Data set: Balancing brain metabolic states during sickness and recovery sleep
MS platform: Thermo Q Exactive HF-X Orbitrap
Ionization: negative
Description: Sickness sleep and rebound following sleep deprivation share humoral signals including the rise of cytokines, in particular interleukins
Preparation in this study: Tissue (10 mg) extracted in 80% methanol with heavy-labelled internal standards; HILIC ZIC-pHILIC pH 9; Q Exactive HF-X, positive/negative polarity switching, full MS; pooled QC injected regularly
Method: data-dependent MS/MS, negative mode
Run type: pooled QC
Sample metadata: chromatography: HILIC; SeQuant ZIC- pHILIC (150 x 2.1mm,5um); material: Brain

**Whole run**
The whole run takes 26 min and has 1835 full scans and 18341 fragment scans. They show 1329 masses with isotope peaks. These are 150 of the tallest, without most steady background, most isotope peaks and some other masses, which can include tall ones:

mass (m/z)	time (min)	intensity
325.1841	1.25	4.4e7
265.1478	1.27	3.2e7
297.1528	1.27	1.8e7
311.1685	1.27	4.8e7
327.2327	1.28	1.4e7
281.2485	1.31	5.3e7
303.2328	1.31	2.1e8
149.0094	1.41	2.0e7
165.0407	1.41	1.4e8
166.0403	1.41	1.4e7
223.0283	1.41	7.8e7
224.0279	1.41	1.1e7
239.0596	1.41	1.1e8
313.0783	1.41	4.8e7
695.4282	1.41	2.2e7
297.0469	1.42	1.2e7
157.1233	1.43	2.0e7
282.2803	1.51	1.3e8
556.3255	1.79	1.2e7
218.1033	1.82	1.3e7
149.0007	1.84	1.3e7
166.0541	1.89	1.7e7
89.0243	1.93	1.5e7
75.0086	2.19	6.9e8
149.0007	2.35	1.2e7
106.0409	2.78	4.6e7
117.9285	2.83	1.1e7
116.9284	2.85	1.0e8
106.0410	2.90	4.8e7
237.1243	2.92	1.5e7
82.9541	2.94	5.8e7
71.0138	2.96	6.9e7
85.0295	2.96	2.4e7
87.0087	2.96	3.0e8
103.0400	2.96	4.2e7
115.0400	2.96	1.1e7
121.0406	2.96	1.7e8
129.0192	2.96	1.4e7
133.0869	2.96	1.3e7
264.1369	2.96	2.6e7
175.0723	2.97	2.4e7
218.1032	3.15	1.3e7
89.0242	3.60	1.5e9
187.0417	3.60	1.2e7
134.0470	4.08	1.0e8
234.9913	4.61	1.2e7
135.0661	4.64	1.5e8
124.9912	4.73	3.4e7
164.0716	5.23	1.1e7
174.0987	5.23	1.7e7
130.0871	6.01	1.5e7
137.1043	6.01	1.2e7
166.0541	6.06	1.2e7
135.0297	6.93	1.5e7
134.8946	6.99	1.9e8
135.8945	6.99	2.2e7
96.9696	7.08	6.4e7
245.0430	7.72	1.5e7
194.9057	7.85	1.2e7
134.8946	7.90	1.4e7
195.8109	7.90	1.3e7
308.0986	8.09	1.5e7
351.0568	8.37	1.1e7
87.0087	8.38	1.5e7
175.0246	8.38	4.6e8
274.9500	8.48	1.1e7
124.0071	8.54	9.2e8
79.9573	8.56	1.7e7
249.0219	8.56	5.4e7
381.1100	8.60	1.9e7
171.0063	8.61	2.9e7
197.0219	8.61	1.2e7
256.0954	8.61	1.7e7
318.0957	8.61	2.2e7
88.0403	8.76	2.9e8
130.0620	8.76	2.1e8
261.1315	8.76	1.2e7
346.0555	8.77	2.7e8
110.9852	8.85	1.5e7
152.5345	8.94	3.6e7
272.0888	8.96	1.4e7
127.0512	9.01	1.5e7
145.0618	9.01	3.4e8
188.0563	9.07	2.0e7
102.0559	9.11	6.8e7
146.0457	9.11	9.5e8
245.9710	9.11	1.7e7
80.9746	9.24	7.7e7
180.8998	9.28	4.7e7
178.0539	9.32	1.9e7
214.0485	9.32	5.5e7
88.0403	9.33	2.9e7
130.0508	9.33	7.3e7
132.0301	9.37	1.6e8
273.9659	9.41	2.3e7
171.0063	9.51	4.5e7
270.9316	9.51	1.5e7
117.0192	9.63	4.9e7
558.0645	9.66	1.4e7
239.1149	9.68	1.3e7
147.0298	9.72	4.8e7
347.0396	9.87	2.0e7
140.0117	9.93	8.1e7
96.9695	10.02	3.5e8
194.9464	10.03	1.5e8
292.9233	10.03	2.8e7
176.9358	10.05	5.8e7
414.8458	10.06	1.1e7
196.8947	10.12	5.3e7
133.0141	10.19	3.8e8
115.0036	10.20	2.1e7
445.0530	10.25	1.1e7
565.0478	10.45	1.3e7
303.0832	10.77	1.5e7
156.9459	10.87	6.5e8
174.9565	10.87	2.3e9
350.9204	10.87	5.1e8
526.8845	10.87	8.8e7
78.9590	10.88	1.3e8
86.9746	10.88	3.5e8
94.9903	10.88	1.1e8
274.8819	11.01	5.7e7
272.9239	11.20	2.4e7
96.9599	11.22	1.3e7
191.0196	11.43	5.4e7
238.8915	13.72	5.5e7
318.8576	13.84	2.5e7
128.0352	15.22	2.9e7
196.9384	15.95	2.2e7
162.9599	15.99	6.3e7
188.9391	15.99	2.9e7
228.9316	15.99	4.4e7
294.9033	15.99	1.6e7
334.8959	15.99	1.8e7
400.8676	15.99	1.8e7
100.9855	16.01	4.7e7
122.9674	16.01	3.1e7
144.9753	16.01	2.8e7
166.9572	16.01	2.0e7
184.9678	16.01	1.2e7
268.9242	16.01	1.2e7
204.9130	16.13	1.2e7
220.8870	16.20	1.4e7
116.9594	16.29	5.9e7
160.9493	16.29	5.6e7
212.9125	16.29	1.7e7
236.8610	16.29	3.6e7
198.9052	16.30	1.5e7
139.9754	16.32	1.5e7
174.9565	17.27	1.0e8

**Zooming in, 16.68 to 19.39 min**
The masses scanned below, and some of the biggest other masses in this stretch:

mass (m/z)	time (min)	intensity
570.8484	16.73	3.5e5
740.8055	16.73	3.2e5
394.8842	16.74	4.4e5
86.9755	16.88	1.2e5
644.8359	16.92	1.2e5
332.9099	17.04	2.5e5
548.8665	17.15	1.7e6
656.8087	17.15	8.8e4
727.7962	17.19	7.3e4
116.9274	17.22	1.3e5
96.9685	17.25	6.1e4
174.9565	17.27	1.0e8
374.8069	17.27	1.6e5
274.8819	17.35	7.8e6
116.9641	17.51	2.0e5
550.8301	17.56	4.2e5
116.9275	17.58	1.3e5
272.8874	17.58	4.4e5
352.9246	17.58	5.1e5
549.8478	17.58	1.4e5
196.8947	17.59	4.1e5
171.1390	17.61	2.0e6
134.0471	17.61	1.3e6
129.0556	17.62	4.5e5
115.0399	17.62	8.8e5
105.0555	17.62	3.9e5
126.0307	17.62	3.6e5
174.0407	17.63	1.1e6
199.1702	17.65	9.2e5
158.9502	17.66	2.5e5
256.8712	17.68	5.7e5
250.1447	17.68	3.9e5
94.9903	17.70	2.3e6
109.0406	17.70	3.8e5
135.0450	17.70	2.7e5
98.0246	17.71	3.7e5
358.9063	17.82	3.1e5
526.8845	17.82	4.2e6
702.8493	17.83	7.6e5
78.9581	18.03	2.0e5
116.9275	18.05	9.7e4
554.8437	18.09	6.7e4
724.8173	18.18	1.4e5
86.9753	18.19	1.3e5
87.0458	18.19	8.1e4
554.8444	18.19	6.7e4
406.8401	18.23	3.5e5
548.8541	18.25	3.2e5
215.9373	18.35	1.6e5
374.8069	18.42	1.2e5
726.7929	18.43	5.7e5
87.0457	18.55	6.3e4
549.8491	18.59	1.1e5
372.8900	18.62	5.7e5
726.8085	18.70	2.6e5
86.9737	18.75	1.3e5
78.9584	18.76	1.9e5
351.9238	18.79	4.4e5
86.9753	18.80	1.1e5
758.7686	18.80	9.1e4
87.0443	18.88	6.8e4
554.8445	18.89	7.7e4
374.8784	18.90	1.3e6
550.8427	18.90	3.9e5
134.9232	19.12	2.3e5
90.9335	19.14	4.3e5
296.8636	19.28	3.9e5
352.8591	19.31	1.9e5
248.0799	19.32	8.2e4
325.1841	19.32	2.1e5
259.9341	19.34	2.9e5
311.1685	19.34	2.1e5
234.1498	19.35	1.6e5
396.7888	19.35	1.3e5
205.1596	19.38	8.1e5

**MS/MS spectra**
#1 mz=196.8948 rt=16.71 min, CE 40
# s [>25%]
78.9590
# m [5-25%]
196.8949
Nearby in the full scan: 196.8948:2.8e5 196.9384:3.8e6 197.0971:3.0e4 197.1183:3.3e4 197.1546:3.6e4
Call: Likely inorganic or metal-containing ion. The spectrum may be mixed.

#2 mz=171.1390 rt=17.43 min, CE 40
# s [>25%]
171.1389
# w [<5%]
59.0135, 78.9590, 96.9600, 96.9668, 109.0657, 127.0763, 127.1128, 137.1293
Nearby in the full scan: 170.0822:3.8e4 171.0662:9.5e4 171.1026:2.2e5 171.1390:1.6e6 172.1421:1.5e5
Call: C10H19O2-; most likely C10H20O2 as [M-H]-. No structure assigned.
Annotated peaks: 171.1389 = C10H19O2- (precursor) | 127.1128 = C8H15O- (C2H4O lost) | 127.0763 = C7H11O2- (C3H8 lost) | 109.0657 = C7H9O- | 59.0135 = C2H3O2- (C8H16 lost)

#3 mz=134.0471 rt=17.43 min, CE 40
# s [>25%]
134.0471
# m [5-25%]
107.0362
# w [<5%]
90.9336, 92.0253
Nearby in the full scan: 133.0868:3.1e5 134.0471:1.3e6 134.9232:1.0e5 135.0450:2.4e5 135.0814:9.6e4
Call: The ion is C5H4N5-.
Annotated peaks: 134.0471 = C5H4N5- (precursor) | 107.0362 = C4H3N4- (HCN lost) | 92.0253 = C4H2N3- (CH2N2 lost)

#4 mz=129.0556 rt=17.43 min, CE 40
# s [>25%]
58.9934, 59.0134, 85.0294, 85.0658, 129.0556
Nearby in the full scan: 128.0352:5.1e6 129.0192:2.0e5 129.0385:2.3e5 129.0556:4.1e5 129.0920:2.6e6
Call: The ion is C6H9O3-.
Annotated peaks: 129.0556 = C6H9O3- (precursor) | 85.0658 = C5H9O- (CO2 lost) | 85.0294 = C4H5O2- (C2H4O lost) | 59.0134 = C2H3O2- (C4H6O lost)

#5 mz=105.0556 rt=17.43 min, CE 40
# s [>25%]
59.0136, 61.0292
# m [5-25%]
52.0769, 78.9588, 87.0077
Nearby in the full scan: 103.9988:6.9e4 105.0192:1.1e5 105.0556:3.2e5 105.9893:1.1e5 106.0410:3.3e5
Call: [M-H]- of C4H10O3; a weak lead is Diethylene glycol, OCCOCCO or something close to it. Likely class: Organooxygen compounds.
Possible structures for C4H10O3 [M-H]- (probability): 0.46 Diethylene glycol, OCCOCCO | 0.54 none of these
Annotated peaks: 61.0292 = C2H5O2- (C2H4O lost) | 59.0136 = C2H3O2- (C2H6O lost)

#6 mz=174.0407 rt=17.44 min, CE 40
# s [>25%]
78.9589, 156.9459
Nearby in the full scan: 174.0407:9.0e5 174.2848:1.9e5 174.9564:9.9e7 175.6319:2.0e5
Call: Best ion formula, uncertain: C6H8NO5-. Some main peaks are unassigned, so the spectrum may be mixed.

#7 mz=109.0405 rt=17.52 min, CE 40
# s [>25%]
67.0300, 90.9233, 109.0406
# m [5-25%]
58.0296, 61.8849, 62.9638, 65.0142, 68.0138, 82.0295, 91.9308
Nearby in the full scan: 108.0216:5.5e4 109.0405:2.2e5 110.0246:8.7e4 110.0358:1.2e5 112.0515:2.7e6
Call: C5H5N2O-; most likely C5H6N2O as [M-H]-. No structure assigned.
Annotated peaks: 109.0406 = C5H5N2O- (precursor) | 82.0295 = C4H4NO- (HCN lost) | 68.0138 = C3H2NO- (C2H3N lost) | 67.0300 = C3H3N2- (C2H2O lost) | 65.0142 = C3HN2- (C2H4O lost)

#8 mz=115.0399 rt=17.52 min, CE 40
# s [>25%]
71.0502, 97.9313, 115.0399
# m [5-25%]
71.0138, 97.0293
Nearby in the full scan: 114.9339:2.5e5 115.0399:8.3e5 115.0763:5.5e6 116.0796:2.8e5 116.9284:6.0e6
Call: C5H7O3-; most likely C5H8O3 as [M-H]-. No structure assigned.
Possible structures for C5H8O3 [M-H]- (probability): 0.15 5-oxopentanoate, O=CCCCC(=O)O | 0.07 4-hydroxypent-2-enoic acid, CC(O)C=CC(=O)O | 0.07 3-hydroxypent-3-enoic acid, CC=C(O)CC(=O)O | 0.71 none of these
Annotated peaks: 115.0399 = C5H7O3- (precursor) | 97.0293 = C5H5O2- (H2O lost) | 71.0502 = C4H7O- (CO2 lost) | 71.0138 = C3H3O2- (C2H4O lost)

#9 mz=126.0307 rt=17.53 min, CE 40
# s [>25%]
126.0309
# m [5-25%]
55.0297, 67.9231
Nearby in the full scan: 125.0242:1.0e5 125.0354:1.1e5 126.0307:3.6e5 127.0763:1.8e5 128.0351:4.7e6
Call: C4H4N3O2-; most likely C4H5N3O2 as [M-H]-. No structure assigned.
Possible structures for C4H5N3O2 [M-H]- (probability): 0.11 5-Aminouracil, Nc1c[nH]c(=O)[nH]c1=O | 0.06 6-Azathymine, Cc1n[nH]c(=O)[nH]c1=O | 0.83 none of these
Annotated peaks: 126.0309 = C4H4N3O2- (precursor) | 55.0297 = C2H3N2- (C2HNO2 lost)

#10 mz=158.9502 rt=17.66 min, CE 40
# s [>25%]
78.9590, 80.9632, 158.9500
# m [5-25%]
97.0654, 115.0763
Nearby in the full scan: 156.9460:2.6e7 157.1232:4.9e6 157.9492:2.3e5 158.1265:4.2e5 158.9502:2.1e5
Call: Likely inorganic or metal-containing ion. The spectrum may be mixed.

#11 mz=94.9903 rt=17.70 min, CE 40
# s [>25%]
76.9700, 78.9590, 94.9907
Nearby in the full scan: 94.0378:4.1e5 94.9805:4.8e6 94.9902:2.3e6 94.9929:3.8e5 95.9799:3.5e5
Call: Best ion formula, uncertain: CH4O3P-. Some main peaks are unassigned, so the spectrum may be mixed. The spectrum may be mixed.

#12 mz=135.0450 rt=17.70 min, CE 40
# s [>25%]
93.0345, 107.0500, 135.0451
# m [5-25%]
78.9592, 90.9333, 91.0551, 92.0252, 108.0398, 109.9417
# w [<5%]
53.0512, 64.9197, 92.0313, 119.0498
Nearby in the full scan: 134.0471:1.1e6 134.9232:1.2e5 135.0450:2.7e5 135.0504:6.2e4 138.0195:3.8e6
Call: C8H7O2-; most likely C8H8O2 as [M-H]-. No structure assigned. The spectrum may be mixed.

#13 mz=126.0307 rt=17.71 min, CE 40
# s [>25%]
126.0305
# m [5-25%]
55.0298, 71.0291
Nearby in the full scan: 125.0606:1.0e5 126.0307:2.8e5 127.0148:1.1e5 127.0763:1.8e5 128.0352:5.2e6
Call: C4H4N3O2-; most likely C4H5N3O2 as [M-H]-. No structure assigned. This scan alone may not settle the call.
Possible structures for C4H5N3O2 [M-H]- (probability): 0.10 5-Aminouracil, Nc1c[nH]c(=O)[nH]c1=O | 0.06 6-Azathymine, Cc1n[nH]c(=O)[nH]c1=O | 0.84 none of these
Annotated peaks: 126.0305 = C4H4N3O2- (precursor) | 55.0298 = C2H3N2- (C2HNO2 lost)

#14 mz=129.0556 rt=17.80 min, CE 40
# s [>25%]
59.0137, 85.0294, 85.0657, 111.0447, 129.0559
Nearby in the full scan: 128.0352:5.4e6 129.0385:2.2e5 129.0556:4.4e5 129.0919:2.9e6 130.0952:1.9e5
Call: The ion is C6H9O3-.
Annotated peaks: 129.0559 = C6H9O3- (precursor) | 111.0447 = C6H7O2- (H2O lost) | 85.0657 = C5H9O- (CO2 lost) | 85.0294 = C4H5O2- (C2H4O lost) | 59.0137 = C2H3O2- (C4H6O lost)

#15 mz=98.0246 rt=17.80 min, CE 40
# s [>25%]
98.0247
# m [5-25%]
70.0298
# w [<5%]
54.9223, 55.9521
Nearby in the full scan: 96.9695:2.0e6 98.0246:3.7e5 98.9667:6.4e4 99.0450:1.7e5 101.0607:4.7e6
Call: The ion is C4H4NO2-.
Annotated peaks: 98.0247 = C4H4NO2- (precursor) | 70.0298 = C3H4NO- (CO lost)

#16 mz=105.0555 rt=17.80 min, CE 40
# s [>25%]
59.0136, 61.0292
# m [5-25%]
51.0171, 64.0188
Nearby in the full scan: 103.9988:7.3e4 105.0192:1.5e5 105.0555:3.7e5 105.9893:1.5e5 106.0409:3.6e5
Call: C4H9O3-; most likely C4H10O3 as [M-H]-. No structure assigned.
Possible structures for C4H10O3 [M-H]- (probability): 0.08 Diethylene glycol, OCCOCCO | 0.08 2-hydroperoxybutan-1-ol, CCC(CO)OO | 0.06 1-Deoxy-threitol, CC(O)C(O)CO | 0.04 3-hydroperoxybutan-2-ol, CC(O)C(C)OO | 0.74 none of these
Annotated peaks: 61.0292 = C2H5O2- (C2H4O lost) | 59.0136 = C2H3O2- (C2H6O lost)

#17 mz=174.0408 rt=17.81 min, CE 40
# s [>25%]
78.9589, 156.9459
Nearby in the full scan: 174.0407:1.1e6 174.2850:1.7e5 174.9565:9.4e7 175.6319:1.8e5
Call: Best ion formula, uncertain: C6H8NO5-. Some main peaks are unassigned, so the spectrum may be mixed.

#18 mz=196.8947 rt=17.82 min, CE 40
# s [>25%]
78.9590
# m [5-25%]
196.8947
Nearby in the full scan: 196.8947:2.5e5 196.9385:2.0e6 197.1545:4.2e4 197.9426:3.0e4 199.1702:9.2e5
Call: Likely inorganic or metal-containing ion. The spectrum may be mixed.

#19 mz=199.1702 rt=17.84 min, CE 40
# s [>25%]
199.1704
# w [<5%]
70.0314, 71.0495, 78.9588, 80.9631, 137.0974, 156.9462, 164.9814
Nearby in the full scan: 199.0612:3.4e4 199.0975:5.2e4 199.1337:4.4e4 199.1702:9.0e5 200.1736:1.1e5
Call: C12H23O2-; most likely C12H24O2 as [M-H]-. No structure assigned.

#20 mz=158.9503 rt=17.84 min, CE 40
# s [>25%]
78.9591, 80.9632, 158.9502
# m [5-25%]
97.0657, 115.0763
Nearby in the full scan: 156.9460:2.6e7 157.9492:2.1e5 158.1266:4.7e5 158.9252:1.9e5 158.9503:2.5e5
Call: Likely inorganic or metal-containing ion. The spectrum may be mixed.

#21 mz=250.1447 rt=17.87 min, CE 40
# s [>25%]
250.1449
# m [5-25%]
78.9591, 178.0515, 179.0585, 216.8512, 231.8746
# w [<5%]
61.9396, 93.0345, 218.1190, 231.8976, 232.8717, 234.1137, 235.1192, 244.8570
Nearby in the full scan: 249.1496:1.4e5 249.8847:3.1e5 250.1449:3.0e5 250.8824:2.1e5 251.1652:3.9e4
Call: Fragments with one fitting formula: 93.0345 C6H5O-. The spectrum may be mixed.

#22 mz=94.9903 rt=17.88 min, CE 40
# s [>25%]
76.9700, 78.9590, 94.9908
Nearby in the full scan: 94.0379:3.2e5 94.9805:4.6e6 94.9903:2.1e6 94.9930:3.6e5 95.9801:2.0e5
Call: Best ion formula, uncertain: CH4O3P-. Some main peaks are unassigned, so the spectrum may be mixed. The spectrum may be mixed.

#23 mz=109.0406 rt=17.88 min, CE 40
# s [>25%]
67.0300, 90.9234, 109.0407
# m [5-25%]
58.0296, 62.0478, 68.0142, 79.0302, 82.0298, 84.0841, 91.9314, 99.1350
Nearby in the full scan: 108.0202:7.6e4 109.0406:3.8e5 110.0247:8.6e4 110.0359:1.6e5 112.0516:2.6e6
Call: C5H5N2O-; most likely C5H6N2O as [M-H]-. No structure assigned.
Annotated peaks: 109.0407 = C5H5N2O- (precursor) | 82.0298 = C4H4NO- (HCN lost) | 79.0302 = C4H3N2- (CH2O lost) | 68.0142 = C3H2NO- (C2H3N lost) | 67.0300 = C3H3N2- (C2H2O lost)

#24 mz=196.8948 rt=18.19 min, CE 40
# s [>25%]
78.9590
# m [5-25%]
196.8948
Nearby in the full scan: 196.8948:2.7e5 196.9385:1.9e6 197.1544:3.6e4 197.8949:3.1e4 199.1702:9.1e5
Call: Likely inorganic or metal-containing ion. The spectrum may be mixed.

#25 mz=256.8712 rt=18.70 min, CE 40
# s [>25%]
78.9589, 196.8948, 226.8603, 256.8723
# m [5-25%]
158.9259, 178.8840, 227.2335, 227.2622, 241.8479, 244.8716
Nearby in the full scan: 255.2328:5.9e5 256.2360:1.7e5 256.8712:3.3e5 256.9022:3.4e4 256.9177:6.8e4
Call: Likely inorganic or metal-containing ion.

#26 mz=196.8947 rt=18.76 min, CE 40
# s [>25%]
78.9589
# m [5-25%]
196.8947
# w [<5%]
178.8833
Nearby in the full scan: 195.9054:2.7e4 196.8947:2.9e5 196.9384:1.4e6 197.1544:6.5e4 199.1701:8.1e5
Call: Likely inorganic or metal-containing ion. The spectrum may be mixed.

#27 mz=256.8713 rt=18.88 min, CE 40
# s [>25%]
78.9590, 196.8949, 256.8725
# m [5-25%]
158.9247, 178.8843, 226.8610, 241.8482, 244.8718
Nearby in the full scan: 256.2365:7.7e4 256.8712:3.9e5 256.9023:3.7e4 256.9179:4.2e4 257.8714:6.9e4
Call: Likely inorganic or metal-containing ion.

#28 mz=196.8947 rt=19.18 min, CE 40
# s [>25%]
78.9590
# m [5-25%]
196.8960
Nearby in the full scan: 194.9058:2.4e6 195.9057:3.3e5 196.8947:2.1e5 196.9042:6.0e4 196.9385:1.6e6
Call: Likely inorganic or metal-containing ion. The spectrum may be mixed.

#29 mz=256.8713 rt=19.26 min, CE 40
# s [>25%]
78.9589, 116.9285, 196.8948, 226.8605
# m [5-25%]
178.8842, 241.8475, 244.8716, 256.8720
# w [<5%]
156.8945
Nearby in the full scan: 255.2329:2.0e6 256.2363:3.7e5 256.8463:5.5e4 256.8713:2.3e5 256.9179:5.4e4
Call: Likely inorganic or metal-containing ion.

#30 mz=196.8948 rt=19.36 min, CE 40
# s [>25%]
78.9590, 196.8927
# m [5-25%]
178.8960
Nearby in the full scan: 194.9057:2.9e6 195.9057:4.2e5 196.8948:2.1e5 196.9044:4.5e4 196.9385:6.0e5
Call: Likely inorganic or metal-containing ion. The spectrum may be mixed.

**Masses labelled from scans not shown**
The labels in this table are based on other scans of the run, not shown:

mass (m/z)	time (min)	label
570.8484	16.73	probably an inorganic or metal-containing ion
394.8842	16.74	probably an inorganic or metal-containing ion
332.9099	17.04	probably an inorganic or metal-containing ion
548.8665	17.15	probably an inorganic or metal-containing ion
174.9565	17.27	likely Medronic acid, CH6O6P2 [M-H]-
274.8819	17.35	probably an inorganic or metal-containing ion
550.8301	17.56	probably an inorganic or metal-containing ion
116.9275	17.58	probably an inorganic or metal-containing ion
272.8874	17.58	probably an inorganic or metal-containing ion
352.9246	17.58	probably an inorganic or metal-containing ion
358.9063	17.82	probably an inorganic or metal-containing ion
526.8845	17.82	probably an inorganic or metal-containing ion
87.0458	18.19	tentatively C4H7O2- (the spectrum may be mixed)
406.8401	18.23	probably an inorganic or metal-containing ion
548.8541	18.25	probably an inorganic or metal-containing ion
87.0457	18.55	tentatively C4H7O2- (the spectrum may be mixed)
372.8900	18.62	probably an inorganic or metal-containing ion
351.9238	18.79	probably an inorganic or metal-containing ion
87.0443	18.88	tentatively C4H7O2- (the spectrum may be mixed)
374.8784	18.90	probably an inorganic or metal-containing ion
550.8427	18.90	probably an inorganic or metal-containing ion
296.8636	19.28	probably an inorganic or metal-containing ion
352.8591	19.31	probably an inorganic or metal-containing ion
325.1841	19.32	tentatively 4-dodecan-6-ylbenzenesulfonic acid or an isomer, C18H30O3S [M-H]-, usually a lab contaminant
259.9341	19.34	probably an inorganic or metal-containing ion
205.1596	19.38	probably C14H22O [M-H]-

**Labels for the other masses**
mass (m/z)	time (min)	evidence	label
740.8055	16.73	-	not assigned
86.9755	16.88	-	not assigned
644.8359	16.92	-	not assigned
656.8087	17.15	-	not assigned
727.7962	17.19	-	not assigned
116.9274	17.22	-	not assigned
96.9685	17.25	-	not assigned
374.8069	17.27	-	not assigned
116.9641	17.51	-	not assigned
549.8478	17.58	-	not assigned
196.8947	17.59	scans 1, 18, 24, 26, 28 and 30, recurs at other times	probably an inorganic or metal-containing ion (perhaps background, or a peak's tail)
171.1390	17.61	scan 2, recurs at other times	probably C10H20O2 [M-H]- (perhaps background, or a peak's tail)
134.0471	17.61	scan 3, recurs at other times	C5H4N5- (perhaps background, or a peak's tail)
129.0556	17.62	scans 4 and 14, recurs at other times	C6H9O3- (perhaps background, or a peak's tail)
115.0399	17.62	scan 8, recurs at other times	probably C5H8O3 [M-H]- (perhaps background, or a peak's tail)
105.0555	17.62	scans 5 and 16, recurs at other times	tentatively Diethylene glycol or an isomer, C4H10O3 [M-H]-, usually a lab contaminant (perhaps background, or a peak's tail)
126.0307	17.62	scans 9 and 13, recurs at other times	probably C4H5N3O2 [M-H]- (perhaps background, or a peak's tail)
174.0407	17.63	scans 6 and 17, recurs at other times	tentatively C6H8NO5- (the spectrum may be mixed) (perhaps background, or a peak's tail)
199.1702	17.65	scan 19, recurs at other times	probably C12H24O2 [M-H]- (perhaps background, or a peak's tail)
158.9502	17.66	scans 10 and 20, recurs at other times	probably an inorganic or metal-containing ion (perhaps background, or a peak's tail)
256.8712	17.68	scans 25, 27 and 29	probably an inorganic or metal-containing ion
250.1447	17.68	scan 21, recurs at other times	not assigned (perhaps background, or a peak's tail)
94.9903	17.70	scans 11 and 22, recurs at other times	tentatively CH4O3P- (the spectrum may be mixed) (perhaps background, or a peak's tail)
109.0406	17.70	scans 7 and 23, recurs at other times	probably C5H6N2O [M-H]- (perhaps background, or a peak's tail)
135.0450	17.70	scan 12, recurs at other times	probably C8H8O2 [M-H]- (the spectrum may be mixed) (perhaps background, or a peak's tail)
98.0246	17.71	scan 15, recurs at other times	C4H4NO2- (perhaps background, or a peak's tail)
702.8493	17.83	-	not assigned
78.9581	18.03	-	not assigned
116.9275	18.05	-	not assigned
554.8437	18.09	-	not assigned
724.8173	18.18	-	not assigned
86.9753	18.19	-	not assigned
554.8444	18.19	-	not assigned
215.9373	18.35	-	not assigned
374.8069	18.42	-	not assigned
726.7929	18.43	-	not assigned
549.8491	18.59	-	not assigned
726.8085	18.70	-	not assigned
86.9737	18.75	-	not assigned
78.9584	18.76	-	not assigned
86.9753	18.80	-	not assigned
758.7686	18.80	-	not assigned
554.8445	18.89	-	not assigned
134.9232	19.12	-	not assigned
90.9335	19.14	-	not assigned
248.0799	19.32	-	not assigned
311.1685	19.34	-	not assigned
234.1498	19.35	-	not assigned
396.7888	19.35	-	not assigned